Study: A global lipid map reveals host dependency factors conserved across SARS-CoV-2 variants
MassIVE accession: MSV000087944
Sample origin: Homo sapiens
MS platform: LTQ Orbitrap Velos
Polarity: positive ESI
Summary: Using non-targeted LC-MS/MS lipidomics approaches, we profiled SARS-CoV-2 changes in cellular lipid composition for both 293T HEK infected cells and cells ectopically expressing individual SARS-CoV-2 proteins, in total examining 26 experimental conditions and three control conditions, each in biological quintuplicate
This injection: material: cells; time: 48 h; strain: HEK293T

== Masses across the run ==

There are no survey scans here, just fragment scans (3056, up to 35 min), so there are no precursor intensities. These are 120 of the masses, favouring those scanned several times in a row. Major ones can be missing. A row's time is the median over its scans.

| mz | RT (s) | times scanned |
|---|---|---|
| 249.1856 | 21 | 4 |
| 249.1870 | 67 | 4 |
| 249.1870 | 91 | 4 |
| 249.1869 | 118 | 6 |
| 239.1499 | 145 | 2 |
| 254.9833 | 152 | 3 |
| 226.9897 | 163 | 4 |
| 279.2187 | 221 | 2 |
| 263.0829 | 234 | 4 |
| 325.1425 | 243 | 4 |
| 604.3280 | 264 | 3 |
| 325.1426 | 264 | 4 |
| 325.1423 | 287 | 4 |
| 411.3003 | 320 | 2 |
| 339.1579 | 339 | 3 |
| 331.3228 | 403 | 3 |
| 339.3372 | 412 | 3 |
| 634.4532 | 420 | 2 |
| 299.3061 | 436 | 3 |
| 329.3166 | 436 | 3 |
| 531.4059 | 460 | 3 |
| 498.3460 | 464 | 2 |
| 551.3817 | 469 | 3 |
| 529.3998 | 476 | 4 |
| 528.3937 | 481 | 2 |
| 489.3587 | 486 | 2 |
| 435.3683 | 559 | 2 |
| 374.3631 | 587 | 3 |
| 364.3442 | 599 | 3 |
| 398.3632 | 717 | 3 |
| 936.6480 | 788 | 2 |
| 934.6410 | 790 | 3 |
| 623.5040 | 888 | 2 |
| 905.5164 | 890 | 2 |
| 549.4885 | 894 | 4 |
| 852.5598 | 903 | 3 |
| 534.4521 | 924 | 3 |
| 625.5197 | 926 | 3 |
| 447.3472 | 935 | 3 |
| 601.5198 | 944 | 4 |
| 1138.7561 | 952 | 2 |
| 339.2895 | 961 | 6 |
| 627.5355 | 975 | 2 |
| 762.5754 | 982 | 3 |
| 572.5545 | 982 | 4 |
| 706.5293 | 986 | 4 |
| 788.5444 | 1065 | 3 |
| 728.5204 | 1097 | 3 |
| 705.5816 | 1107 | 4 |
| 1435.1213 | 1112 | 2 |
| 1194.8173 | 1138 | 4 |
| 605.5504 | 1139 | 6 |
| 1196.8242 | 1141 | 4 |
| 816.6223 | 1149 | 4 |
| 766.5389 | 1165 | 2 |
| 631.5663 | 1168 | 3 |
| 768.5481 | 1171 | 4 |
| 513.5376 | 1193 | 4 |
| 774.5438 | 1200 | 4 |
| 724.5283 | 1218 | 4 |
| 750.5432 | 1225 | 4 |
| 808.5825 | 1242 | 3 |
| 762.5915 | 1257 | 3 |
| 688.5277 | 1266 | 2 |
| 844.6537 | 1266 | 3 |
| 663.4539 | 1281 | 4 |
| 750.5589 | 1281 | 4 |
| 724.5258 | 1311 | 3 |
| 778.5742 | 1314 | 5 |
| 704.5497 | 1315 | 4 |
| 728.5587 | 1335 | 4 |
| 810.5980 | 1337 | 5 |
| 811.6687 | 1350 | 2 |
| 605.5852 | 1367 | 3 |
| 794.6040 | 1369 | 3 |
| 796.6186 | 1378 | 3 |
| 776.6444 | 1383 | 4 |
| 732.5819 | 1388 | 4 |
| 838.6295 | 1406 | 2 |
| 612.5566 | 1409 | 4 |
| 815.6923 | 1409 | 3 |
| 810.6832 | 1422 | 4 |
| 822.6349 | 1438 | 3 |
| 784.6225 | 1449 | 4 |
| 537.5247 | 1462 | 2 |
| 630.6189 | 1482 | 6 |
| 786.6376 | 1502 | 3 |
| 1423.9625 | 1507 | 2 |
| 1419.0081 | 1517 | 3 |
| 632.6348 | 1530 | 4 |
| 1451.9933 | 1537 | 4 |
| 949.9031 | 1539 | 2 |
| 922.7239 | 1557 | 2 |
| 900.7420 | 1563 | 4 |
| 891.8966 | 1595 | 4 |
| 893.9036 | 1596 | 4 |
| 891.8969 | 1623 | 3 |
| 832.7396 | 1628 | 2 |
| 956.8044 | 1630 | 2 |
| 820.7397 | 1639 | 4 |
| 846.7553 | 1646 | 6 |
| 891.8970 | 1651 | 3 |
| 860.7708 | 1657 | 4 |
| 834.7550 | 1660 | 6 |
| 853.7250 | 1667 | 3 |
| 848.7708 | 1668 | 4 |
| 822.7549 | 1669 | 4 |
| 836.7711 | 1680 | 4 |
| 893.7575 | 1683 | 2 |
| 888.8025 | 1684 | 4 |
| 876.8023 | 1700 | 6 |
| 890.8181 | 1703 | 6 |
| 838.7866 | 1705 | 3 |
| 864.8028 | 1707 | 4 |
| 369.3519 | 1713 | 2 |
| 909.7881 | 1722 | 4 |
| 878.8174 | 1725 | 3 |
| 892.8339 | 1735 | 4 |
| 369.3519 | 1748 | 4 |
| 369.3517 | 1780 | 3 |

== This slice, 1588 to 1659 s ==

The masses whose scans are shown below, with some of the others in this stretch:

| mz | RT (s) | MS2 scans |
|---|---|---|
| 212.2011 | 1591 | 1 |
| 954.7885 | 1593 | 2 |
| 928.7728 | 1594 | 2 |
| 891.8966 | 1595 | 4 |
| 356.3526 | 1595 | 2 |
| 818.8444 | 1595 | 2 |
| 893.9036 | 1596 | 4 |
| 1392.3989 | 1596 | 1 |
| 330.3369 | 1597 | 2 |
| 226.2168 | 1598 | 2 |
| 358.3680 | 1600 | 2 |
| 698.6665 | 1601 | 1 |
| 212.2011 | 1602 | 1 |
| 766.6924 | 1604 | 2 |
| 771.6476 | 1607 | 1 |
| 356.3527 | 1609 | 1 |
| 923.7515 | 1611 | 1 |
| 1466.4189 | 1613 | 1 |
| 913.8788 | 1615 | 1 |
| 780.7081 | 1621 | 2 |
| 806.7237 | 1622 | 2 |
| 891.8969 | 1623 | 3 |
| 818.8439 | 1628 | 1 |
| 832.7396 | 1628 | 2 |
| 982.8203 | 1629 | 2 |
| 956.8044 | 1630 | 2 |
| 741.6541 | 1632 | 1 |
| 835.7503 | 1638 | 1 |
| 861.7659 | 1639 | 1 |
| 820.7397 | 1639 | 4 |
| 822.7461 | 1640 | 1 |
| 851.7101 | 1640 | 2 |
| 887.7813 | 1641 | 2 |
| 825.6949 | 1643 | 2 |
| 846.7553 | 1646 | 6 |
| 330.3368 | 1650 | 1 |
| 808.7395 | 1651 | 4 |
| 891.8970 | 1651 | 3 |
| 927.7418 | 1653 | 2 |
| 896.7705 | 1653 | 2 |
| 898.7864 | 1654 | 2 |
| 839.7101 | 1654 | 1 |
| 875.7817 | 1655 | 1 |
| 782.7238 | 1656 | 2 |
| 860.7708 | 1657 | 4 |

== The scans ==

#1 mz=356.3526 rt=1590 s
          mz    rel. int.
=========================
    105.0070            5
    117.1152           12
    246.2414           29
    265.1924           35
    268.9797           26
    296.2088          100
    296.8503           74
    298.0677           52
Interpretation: Ion formula C22H46NO2+; adduct and structure open. Some main peaks are unassigned, so the spectrum may be mixed.

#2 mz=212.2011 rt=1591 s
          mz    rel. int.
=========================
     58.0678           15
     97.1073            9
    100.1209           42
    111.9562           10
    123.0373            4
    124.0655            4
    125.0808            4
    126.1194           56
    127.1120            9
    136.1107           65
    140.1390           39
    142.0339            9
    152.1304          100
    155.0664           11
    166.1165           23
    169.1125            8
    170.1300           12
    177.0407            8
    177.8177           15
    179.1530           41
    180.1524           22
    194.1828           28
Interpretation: Tentative composition C13H26NO+. This scan alone may not settle the call. Some main peaks are unassigned, so the spectrum may be mixed.

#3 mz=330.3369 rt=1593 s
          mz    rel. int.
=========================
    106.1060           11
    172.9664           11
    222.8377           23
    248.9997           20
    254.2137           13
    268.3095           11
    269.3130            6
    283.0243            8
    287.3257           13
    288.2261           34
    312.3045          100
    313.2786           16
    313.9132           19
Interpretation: Tentative composition C20H44NO2+. Some main peaks are unassigned, so the spectrum may be mixed.

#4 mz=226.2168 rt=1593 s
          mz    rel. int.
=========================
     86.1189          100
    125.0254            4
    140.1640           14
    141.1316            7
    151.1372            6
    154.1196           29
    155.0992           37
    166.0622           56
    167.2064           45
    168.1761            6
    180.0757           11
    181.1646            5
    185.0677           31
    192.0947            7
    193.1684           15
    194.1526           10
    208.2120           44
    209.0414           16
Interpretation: Ion formula C14H28NO+; adduct and structure open. This scan alone may not settle the call. Some main peaks are unassigned, so the spectrum may be mixed.

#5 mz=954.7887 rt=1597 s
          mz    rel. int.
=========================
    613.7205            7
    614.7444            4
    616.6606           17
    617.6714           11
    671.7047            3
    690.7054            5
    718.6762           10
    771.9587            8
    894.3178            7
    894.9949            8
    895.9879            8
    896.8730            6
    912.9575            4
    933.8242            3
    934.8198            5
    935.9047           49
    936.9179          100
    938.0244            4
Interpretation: Tentative composition C56H109NO8P+. Another ion of the same compound would help confirm this.

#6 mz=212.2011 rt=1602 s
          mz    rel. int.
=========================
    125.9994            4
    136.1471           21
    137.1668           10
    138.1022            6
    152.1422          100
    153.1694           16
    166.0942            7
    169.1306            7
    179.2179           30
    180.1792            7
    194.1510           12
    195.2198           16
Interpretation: Tentative composition C13H26NO+.

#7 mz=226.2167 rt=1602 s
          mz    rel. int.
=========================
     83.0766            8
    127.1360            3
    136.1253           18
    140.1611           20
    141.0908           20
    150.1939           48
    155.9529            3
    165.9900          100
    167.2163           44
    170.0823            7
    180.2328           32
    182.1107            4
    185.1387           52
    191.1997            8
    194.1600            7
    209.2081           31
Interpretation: Tentative composition C14H28NO+. This scan alone may not settle the call. Some main peaks are unassigned, so the spectrum may be mixed.

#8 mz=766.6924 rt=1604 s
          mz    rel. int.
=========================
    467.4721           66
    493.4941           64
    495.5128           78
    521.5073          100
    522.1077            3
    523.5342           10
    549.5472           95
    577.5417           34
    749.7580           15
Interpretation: Tentative composition C47H92NO6+. This scan alone may not settle the call.

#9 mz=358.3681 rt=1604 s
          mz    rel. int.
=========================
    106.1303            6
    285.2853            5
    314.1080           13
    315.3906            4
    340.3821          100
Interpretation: Tentative composition C22H48NO2+. Some main peaks are unassigned, so the spectrum may be mixed.

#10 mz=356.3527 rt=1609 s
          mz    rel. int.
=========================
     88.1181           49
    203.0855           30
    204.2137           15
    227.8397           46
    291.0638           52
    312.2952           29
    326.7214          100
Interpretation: Ion formula C22H46NO2+; adduct and structure open. Some main peaks are unassigned, so the spectrum may be mixed.

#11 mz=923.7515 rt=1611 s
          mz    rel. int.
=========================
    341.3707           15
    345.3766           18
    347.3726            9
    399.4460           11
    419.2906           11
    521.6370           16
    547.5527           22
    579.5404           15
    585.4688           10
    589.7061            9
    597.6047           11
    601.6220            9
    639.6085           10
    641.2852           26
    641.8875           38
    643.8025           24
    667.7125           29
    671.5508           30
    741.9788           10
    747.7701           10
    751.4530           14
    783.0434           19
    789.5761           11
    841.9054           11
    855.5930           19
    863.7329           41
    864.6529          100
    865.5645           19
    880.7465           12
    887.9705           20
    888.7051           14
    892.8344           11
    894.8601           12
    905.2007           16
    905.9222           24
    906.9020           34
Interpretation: Losses from the precursor: HNCO to 880.7465, C2H4O2 to 863.7329.

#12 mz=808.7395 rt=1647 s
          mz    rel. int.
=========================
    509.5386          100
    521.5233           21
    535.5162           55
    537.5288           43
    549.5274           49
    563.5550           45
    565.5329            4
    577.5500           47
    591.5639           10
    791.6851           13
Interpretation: Ion formula C50H98NO6+; adduct and structure open. This scan alone may not settle the call.

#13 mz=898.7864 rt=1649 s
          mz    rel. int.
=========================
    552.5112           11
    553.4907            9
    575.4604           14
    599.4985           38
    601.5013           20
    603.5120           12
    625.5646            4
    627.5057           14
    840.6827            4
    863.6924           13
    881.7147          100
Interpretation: Tentative composition C57H104NO6+. Some main peaks are unassigned, so the spectrum may be mixed.

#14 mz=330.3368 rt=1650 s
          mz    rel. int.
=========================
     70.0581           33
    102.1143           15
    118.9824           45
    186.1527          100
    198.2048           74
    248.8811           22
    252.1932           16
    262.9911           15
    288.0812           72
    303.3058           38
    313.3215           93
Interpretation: Likely formula C20H40O2 ([M+NH4]+, ion C20H44NO2+). Some main peaks are unassigned, so the spectrum may be mixed.

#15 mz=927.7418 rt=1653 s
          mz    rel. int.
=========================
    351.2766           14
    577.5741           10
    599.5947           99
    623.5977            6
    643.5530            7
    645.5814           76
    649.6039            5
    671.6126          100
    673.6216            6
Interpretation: Tentative composition C59H100NaO6+.
Fragment ions:
623.5977 C40H79O4+

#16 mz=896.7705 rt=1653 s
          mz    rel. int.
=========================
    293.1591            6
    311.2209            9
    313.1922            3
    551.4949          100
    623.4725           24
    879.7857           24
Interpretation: Tentative composition C57H102NO6+.

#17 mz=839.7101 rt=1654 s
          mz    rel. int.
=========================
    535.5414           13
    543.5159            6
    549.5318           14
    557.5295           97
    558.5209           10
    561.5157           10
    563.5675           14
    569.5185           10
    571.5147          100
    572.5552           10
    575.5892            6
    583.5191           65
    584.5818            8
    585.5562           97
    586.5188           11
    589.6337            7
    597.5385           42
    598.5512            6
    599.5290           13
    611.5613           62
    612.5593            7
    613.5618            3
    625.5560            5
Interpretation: Tentative composition C52H96NaO6+. Another ion of the same compound would help confirm this.

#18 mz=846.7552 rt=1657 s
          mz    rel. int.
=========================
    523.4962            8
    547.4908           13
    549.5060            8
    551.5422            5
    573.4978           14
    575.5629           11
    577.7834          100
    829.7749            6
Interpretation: Ion formula C53H100NO6+; adduct and structure open. This scan alone may not settle the call. Some main peaks are unassigned, so the spectrum may be mixed.

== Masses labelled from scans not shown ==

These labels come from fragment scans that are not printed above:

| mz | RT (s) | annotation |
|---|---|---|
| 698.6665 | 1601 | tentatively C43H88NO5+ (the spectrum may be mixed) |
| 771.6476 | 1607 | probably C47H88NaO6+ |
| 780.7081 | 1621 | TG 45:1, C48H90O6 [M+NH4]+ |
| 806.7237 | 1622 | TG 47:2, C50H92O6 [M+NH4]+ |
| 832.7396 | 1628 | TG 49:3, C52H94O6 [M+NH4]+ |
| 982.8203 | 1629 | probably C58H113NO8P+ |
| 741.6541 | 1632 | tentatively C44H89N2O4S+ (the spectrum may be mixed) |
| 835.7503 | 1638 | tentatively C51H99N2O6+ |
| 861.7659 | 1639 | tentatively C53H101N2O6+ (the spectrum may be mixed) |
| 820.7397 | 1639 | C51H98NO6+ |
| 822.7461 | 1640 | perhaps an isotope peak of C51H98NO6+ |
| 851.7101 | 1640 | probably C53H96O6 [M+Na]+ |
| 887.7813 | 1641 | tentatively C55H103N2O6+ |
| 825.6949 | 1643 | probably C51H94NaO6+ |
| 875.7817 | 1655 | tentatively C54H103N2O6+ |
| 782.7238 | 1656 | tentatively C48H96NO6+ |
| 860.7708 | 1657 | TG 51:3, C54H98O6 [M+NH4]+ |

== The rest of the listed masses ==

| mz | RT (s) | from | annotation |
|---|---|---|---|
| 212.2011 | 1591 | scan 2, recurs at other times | tentatively C13H26NO+ (the spectrum may be mixed) (perhaps background, or a peak's tail) |
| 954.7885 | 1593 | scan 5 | tentatively C56H109NO8P+ |
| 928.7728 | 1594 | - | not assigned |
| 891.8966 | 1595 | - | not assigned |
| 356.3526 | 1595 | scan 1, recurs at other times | probably C22H46NO2+ (the spectrum may be mixed) (perhaps background, or a peak's tail) |
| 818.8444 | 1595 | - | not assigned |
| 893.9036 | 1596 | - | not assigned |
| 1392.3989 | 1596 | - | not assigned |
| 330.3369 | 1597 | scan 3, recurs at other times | tentatively C20H44NO2+ (the spectrum may be mixed) (perhaps background, or a peak's tail) |
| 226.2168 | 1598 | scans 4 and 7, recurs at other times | probably C14H28NO+ (the spectrum may be mixed) (perhaps background, or a peak's tail) |
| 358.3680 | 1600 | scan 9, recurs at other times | tentatively C22H48NO2+ (the spectrum may be mixed) (perhaps background, or a peak's tail) |
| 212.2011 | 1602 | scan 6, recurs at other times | tentatively C13H26NO+ (perhaps background, or a peak's tail) |
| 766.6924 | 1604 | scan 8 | tentatively C47H92NO6+ |
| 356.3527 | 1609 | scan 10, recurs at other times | probably C22H46NO2+ (the spectrum may be mixed) (perhaps background, or a peak's tail) |
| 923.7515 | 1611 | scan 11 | not assigned |
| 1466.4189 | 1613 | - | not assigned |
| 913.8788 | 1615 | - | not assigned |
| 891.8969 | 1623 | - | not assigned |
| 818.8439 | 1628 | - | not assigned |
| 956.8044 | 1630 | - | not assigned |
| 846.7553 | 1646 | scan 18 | probably C53H100NO6+ (the spectrum may be mixed) |
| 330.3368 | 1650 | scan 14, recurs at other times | probably C20H40O2 [M+NH4]+ (the spectrum may be mixed) (perhaps background, or a peak's tail) |
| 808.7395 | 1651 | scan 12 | probably C50H98NO6+ |
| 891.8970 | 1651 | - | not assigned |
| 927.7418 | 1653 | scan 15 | tentatively C59H100NaO6+ |
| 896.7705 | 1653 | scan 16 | tentatively C57H102NO6+ |
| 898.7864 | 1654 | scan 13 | tentatively C57H104NO6+ (the spectrum may be mixed) |
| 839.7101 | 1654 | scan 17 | tentatively C52H96NaO6+ |